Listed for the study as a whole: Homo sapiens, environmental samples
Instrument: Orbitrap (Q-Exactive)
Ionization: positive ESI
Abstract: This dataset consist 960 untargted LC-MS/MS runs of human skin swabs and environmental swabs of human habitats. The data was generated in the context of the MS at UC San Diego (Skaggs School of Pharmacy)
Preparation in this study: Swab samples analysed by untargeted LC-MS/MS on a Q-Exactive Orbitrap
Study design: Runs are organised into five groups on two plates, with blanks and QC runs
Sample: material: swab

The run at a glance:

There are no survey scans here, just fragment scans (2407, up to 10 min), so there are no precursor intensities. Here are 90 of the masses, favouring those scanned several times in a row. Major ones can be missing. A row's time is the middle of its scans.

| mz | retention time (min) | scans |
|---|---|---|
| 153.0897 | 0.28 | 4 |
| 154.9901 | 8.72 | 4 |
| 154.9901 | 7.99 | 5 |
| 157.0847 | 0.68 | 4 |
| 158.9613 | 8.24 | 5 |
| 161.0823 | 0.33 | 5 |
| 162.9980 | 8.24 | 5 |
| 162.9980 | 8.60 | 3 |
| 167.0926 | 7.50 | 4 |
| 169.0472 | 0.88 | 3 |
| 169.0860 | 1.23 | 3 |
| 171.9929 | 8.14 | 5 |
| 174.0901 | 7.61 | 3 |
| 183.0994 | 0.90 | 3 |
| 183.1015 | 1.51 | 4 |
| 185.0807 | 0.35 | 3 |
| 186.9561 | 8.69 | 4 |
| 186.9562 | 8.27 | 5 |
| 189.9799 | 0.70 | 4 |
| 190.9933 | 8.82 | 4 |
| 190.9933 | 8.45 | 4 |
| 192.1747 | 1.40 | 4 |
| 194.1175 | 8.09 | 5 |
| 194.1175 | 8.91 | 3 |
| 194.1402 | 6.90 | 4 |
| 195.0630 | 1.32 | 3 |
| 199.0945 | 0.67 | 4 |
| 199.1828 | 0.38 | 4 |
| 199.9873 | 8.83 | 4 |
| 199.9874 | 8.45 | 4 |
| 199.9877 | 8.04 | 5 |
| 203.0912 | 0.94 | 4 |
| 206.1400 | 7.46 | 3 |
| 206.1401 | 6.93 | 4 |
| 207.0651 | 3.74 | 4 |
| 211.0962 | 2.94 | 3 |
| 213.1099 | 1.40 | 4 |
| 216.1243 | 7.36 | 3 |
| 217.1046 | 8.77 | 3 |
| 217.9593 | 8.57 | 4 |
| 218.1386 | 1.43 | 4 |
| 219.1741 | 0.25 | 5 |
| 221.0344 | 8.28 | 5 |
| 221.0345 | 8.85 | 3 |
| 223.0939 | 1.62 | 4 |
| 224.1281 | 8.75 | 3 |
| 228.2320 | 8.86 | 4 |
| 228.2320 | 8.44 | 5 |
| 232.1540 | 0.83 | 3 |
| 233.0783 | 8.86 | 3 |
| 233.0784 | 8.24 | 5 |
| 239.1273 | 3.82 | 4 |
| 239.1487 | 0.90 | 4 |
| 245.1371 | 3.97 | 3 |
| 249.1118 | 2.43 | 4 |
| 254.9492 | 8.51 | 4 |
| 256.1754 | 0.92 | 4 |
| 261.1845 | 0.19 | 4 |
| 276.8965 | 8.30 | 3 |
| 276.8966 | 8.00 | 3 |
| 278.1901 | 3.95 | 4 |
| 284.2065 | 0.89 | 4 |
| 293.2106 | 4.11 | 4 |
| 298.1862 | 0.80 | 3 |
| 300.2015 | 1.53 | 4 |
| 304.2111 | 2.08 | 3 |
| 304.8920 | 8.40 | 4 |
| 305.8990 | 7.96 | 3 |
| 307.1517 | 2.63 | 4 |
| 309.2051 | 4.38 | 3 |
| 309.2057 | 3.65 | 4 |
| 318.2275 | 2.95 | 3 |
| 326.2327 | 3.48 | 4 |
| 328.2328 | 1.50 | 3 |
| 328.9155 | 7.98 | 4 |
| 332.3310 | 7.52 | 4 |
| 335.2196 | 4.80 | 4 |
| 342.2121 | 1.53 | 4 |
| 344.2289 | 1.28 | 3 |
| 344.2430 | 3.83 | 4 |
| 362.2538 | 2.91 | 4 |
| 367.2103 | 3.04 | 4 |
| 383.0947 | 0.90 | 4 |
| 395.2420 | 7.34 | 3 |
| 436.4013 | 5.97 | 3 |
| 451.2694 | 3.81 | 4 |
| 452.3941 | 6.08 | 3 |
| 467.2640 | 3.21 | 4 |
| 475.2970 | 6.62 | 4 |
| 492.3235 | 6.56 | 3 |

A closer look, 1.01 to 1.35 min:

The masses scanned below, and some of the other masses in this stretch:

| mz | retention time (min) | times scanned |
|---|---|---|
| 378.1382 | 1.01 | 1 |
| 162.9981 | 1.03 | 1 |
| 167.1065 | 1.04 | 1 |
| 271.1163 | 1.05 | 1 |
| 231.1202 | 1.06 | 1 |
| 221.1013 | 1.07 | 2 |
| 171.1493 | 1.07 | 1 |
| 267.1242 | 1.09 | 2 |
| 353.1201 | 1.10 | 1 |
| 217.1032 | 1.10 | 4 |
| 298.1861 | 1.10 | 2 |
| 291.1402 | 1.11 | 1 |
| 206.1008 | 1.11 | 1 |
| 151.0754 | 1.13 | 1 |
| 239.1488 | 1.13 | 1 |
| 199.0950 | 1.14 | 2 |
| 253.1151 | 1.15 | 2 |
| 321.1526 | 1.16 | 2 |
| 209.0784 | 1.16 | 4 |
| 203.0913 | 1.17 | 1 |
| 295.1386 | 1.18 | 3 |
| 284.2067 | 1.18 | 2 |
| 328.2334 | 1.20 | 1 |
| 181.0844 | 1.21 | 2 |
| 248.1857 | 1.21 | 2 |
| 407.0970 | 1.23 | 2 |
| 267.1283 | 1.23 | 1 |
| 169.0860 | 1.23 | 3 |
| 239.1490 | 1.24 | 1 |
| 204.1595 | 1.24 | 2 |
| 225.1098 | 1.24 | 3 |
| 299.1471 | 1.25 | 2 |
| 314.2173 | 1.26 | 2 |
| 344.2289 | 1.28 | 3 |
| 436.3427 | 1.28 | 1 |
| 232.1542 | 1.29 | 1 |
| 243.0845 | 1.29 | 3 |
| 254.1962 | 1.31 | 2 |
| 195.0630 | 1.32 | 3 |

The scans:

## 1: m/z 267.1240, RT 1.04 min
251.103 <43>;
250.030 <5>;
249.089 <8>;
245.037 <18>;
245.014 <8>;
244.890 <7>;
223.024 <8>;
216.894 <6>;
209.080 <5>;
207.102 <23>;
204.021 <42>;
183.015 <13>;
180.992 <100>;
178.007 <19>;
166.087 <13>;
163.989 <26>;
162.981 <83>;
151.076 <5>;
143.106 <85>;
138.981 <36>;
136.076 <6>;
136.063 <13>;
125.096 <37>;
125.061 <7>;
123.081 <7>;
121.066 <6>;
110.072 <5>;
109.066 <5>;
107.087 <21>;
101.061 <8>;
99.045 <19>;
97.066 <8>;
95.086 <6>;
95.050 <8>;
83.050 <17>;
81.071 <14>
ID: Fragments with one fitting formula: 136.076 C8H10NO+, 125.061 C7H9O2+, 109.066 C7H9O+, 95.086 C7H11+, 95.050 C6H7O+. No formula scored well. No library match.

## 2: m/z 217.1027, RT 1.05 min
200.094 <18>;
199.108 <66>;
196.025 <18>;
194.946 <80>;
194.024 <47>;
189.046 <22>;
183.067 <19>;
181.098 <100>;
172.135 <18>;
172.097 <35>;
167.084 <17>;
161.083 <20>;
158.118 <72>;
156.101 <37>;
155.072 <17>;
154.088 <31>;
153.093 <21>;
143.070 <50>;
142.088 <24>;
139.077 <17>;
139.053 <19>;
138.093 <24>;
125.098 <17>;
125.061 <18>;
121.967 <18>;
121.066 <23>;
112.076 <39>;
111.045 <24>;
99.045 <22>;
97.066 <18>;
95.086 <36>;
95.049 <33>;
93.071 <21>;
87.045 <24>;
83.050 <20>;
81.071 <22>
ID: Fragments with one fitting formula: 112.076 C6H10NO+, 95.086 C7H11+, 95.049 C6H7O+. No formula scored well. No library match.

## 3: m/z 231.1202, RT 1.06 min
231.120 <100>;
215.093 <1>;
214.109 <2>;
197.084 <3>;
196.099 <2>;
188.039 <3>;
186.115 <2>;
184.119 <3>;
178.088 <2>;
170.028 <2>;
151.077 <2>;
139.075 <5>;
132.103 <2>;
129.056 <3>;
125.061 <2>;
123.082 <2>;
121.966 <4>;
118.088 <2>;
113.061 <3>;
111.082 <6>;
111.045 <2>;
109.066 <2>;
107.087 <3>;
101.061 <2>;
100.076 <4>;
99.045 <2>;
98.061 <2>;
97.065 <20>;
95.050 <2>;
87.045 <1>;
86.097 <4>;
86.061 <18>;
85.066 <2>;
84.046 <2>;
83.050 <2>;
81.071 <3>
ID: Fragments with one fitting formula: 100.076 C5H10NO+, 86.097 C5H12N+, 86.061 C4H8NO+. Often a marker: 86.097 (leucine or isoleucine immonium); isomers are possible. No formula scored well. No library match.

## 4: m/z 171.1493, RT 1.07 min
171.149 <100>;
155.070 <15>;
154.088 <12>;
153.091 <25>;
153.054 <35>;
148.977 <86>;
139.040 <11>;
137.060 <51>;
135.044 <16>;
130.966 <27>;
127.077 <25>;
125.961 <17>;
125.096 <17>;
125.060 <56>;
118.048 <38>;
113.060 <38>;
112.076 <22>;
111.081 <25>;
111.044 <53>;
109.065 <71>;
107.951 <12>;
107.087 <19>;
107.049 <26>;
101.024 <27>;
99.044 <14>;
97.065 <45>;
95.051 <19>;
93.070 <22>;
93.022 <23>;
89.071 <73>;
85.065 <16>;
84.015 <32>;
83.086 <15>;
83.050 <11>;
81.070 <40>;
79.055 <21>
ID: Ion formula probably C9H19N2O+. A better scan would help confirm this. Some main peaks are unassigned, so the spectrum may be mixed.

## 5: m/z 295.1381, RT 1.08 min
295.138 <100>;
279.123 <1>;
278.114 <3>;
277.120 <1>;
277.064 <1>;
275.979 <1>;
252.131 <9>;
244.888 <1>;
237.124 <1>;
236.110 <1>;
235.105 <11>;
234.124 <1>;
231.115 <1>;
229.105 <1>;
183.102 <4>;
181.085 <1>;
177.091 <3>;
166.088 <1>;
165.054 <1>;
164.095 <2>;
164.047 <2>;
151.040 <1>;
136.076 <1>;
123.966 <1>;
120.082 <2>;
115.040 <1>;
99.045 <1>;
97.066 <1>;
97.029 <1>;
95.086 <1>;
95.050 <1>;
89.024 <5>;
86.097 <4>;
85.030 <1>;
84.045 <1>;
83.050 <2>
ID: Ion formula probably C11H20N4NaO4+. (p = 0.61).
Peak formulas, by exact mass: 295.138: precursor | 252.131: C10H19N3NaO3+ (HNCO lost) | 235.105: C10H16N2NaO3+ (CH4N2O lost) | 164.095: C9H12N2O+• | 151.040: C8H7O3+ | 136.076: C8H10NO+ | 99.045: C5H7O2+ | 97.066: C6H9O+ | 97.029: C5H5O2+ | 95.086: C7H11+ | 89.024: C3H5O3+ | 86.097: C5H12N+ | 84.045: C4H6NO+

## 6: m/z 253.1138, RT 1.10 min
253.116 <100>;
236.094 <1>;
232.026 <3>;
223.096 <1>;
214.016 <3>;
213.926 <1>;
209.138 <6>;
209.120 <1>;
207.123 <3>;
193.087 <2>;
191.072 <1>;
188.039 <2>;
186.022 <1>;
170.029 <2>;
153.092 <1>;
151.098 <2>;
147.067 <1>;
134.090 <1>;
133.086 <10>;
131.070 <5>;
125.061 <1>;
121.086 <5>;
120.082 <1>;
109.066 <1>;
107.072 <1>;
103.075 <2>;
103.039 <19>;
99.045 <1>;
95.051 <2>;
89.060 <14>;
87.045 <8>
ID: Fragments with one fitting formula: 147.067 C7H7N4+. No formula scored well. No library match.

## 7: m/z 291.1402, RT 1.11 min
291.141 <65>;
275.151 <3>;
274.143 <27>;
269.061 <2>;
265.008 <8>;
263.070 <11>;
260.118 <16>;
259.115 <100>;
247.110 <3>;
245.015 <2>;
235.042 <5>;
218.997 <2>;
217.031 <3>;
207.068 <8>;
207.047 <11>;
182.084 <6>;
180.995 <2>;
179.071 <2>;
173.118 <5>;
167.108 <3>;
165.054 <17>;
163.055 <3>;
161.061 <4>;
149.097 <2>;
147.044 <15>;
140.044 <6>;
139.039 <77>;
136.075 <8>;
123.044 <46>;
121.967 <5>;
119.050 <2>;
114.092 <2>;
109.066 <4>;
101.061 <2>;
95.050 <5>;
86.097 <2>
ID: Neutral losses: CH4O to 259.115. Fragments with one fitting formula: 123.044 C7H7O2+. No formula scored well. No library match.

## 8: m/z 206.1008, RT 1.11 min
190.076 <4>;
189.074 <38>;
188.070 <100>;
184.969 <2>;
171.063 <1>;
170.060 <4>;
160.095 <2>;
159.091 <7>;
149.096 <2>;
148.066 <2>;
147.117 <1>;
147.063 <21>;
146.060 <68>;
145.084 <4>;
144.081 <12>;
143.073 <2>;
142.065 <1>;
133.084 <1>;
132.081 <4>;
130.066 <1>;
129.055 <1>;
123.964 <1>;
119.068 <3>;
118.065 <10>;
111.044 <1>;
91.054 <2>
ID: [M+H]+ of C11H12N2O2, probably Tryptophan, NC(Cc1c[nH]c2ccccc12)C(=O)O. What was isolated is the M+1 isotope of that ion. (p = 0.75)

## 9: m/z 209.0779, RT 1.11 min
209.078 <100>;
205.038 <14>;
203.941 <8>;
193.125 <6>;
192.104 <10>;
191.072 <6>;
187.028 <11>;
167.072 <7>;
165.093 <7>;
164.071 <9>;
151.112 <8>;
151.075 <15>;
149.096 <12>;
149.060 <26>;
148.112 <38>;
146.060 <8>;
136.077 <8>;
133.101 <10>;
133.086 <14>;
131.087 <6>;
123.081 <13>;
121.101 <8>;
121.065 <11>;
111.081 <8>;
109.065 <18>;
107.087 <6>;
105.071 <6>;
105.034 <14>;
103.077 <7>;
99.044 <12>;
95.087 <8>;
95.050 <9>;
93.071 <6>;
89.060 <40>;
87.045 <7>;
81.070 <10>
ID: Fragments with one fitting formula: 111.081 C7H11O+, 109.065 C7H9O+, 99.044 C5H7O2+, 95.050 C6H7O+, 89.060 C4H9O2+, 81.070 C6H9+. Often a marker: 89.060 (polyethylene glycol unit); isomers are possible. No formula scored well. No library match.

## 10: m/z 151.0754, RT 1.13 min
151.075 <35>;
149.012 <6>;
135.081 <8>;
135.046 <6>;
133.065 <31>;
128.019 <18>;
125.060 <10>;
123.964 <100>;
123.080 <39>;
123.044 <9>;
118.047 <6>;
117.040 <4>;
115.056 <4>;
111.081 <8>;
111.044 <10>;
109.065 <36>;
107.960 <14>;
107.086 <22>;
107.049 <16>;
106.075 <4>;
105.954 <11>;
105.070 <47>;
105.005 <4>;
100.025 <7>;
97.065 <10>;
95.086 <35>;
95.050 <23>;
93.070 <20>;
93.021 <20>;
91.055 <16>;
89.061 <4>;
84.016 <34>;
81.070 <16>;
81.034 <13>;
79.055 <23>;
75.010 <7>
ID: Composition C9H11O2+; not identified further. A better scan would help confirm this. (p = 0.94).
Peak formulas, by exact mass: 151.075: precursor | 133.065: C9H9O+ (H2O lost) | 125.060: C7H9O2+ (C2H2 lost) | 123.044: C7H7O2+ (C2H4 lost) | 111.044: C6H7O2+ (C3H4 lost) | 109.065: C7H9O+ (C2H2O lost) | 107.086: C8H11+ (CO2 lost) | 107.049: C7H7O+ (C2H4O lost) | 105.070: C8H9+ (CH2O2 lost) | 97.065: C6H9O+ (C3H2O lost) | 95.086: C7H11+ (C2O2 lost) | 95.050: C6H7O+ (C3H4O lost) | 93.070: C7H9+ (C2H2O2 lost) | 91.055: C7H7+ (C2H4O2 lost) | 81.070: C6H9+ (C3H2O2 lost) | 81.034: C5H5O+ (C4H6O lost) | 79.055: C6H7+ (C3H4O2 lost)

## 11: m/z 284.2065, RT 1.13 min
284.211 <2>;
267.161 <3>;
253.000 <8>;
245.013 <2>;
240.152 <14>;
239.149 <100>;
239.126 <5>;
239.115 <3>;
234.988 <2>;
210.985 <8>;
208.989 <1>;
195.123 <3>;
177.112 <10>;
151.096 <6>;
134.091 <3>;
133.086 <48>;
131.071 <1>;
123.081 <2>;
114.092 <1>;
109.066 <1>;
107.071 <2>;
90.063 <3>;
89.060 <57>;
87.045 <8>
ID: [M+NH4]+ of C12H26O6; best candidate, uncertain: 3,6,9,12,15-Pentaoxaheptadecan-1-ol, CCOCCOCCOCCOCCOCCO. (p = 0.54). Class: Organooxygen compounds.
Peak formulas, by exact mass: 284.211: precursor | 239.149: C10H23O6+ (C2H7N lost) | 151.096: C6H15O4+ | 133.086: C6H13O3+ | 89.060: C4H9O2+ | 87.045: C4H7O2+
Candidates for C12H26O6 [M+NH4]+, with the chance of each: 3,6,9,12,15-Pentaoxaheptadecan-1-ol, CCOCCOCCOCCOCCOCCO 54% | other 46%

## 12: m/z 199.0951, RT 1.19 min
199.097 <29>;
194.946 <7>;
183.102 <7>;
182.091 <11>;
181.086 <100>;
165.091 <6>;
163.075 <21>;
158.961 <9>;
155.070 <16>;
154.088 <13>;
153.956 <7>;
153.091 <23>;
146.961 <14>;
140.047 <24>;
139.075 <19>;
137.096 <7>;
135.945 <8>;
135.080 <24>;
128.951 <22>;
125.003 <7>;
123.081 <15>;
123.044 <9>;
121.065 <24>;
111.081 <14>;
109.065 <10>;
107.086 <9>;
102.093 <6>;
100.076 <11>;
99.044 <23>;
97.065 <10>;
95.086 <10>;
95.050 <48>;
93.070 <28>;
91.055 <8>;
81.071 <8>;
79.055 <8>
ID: Ion C10H15O4+, likely [M+H]+ of C10H14O4; structure open. (p = 0.87).
Peak formulas, by exact mass: 199.097: precursor | 181.086: C10H13O3+ (H2O lost) | 163.075: C10H11O2+ (2 H2O lost) | 155.070: C8H11O3+ (C2H4O lost) | 153.091: C9H13O2+ (CH2O2 lost) | 140.047: C7H8O3+• | 139.075: C8H11O2+ (C2H4O2 lost) | 137.096: C9H13O+ (CH2O3 lost) | 135.080: C9H11O+ (CH2O2 + H2O lost) | 123.044: C7H7O2+ (C3H8O2 lost) | 121.065: C8H9O+ (C2H6O3 lost) | 111.081: C7H11O+ (C3H4O3 lost) | 109.065: C7H9O+ (C3H6O3 lost) | 107.086: C8H11+ (C2H4O4 lost) | 99.044: C5H7O2+ | 97.065: C6H9O+ | 95.086: C7H11+ | 95.050: C6H7O+ | 93.070: C7H9+ | 91.055: C7H7+ | 81.071: C6H9+ | 79.055: C6H7+

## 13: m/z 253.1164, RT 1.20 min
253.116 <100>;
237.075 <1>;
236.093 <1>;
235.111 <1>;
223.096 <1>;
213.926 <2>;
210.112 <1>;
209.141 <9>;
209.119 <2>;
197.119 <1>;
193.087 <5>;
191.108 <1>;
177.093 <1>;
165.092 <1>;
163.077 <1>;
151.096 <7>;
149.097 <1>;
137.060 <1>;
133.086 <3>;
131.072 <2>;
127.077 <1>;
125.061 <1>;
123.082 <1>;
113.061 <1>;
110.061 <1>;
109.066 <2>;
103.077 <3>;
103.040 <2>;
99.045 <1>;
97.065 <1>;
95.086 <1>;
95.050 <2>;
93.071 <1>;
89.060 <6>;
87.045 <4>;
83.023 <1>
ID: Fragments with one fitting formula: 97.065 C6H9O+, 95.086 C7H11+, 89.060 C4H9O2+. Often a marker: 89.060 (polyethylene glycol unit); isomers are possible. No formula scored well. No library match.

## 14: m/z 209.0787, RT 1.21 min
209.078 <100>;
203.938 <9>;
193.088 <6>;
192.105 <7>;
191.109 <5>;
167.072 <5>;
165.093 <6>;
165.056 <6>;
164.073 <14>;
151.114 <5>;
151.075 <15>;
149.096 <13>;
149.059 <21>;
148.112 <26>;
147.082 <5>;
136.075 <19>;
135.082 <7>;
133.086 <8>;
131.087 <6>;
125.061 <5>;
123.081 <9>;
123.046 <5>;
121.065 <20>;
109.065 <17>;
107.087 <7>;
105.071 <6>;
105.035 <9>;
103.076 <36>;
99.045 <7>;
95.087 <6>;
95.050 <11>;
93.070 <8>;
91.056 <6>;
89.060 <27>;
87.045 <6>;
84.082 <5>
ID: Fragments with one fitting formula: 133.086 C6H13O3+, 109.065 C7H9O+, 103.076 C5H11O2+, 95.050 C6H7O+, 93.070 C7H9+, 89.060 C4H9O2+. Often a marker: 133.086 (polyethylene glycol unit), 89.060 (polyethylene glycol unit); isomers are possible. No formula scored well. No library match.

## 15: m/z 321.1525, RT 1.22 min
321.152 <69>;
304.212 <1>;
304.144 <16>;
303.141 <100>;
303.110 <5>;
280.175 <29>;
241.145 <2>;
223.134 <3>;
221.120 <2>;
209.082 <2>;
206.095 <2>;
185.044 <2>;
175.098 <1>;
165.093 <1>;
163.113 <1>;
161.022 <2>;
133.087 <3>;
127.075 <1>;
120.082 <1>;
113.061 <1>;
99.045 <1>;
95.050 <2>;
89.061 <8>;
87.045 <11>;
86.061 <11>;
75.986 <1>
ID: Fragments with one fitting formula: 87.045 C4H7O2+, 86.061 C4H8NO+. No formula scored well. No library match.

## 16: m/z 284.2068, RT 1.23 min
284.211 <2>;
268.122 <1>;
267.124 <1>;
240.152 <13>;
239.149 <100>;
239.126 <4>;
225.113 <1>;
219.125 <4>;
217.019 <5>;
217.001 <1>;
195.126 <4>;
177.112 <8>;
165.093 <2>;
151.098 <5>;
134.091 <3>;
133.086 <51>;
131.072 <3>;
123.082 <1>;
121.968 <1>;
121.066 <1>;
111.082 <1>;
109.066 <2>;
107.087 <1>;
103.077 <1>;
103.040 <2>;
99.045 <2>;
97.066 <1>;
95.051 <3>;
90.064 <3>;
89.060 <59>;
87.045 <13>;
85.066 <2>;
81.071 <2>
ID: [M+NH4]+ of C12H26O6; best candidate, uncertain: 3,6,9,12,15-Pentaoxaheptadecan-1-ol, CCOCCOCCOCCOCCOCCO. (p = 0.54).
Peak formulas, by exact mass: 239.149: C10H23O6+ (C2H7N lost) | 133.086: C6H13O3+ | 89.060: C4H9O2+ | 87.045: C4H7O2+
Candidates for C12H26O6 [M+NH4]+, with the chance of each: 3,6,9,12,15-Pentaoxaheptadecan-1-ol, CCOCCOCCOCCOCCOCCO 54% | other 46%

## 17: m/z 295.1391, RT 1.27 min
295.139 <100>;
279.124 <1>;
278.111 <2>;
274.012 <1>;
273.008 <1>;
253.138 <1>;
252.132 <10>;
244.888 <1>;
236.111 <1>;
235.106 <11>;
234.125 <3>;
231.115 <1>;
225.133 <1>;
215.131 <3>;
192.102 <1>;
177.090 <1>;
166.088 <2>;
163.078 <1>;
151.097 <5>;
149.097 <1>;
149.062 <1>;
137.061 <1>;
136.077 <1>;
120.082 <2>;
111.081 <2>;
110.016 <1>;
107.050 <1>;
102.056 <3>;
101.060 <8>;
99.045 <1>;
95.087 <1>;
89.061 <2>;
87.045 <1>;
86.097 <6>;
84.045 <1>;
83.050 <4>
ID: Fragments with one fitting formula: 120.082 C8H10N+, 111.081 C7H11O+, 101.060 C5H9O2+, 86.097 C5H12N+. Often a marker: 120.082 (phenylalanine immonium), 86.097 (leucine or isoleucine immonium); isomers are possible. No formula scored well. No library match.

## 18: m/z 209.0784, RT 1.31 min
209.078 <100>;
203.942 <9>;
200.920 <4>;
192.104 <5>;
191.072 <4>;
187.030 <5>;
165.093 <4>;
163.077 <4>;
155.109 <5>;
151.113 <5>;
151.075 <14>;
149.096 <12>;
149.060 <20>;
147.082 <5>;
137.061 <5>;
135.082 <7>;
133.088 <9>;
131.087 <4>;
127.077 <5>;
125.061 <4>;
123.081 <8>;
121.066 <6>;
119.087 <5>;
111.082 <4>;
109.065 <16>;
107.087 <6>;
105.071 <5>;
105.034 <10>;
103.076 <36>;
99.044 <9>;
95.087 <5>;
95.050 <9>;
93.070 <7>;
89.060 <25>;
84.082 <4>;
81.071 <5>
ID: Fragments with one fitting formula: 109.065 C7H9O+, 103.076 C5H11O2+, 99.044 C5H7O2+, 95.050 C6H7O+, 93.070 C7H9+, 89.060 C4H9O2+. Often a marker: 89.060 (polyethylene glycol unit); isomers are possible. No formula scored well. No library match.

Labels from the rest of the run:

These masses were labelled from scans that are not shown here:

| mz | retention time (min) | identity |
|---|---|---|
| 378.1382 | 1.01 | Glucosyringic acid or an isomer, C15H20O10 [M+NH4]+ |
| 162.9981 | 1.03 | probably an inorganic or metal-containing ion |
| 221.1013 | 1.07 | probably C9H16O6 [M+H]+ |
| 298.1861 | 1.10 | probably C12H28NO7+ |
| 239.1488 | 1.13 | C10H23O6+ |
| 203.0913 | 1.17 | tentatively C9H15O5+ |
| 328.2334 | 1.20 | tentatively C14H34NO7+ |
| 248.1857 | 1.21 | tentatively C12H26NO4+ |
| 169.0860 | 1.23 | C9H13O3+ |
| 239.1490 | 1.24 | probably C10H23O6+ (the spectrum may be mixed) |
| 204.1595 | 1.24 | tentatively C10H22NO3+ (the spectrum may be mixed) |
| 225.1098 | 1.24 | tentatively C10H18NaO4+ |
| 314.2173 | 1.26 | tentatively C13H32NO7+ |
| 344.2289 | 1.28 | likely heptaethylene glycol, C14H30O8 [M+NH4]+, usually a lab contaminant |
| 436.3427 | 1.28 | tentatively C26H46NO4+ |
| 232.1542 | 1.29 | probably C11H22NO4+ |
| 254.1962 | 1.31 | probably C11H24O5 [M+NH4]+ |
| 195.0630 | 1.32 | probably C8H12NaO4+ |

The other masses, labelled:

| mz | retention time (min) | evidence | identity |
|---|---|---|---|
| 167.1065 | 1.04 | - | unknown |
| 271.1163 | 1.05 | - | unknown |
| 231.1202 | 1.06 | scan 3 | unknown |
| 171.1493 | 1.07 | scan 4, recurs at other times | tentatively C9H19N2O+ (the spectrum may be mixed) (perhaps background, or a peak's tail) |
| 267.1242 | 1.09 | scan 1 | unknown |
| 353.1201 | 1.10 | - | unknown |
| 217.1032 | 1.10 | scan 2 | unknown |
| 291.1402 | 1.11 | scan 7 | unknown |
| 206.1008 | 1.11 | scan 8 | perhaps an isotope peak of C11H13N2O2+ |
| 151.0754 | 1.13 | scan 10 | probably C9H11O2+ |
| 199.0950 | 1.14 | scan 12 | probably C10H14O4 [M+H]+ |
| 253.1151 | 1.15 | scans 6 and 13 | unknown |
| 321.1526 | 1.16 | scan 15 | unknown |
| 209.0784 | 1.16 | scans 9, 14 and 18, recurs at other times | unknown (perhaps background, or a peak's tail) |
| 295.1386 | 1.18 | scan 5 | tentatively C11H20N4NaO4+ |
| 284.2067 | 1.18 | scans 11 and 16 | tentatively 3,6,9,12,15-Pentaoxaheptadecan-1-ol, C12H26O6 [M+NH4]+, usually a lab contaminant |
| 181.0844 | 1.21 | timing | probably [M+H-H2O]+ of the molecule that gives 199.0950 (C10H14O4) |
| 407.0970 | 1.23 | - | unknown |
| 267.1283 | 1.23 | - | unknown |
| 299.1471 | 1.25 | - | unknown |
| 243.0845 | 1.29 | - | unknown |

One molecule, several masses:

- At 1.14 min, 2 masses probably come from one molecule, C10H14O4: 199.0950 [M+H]+ and 181.0844 [M+H-H2O]+.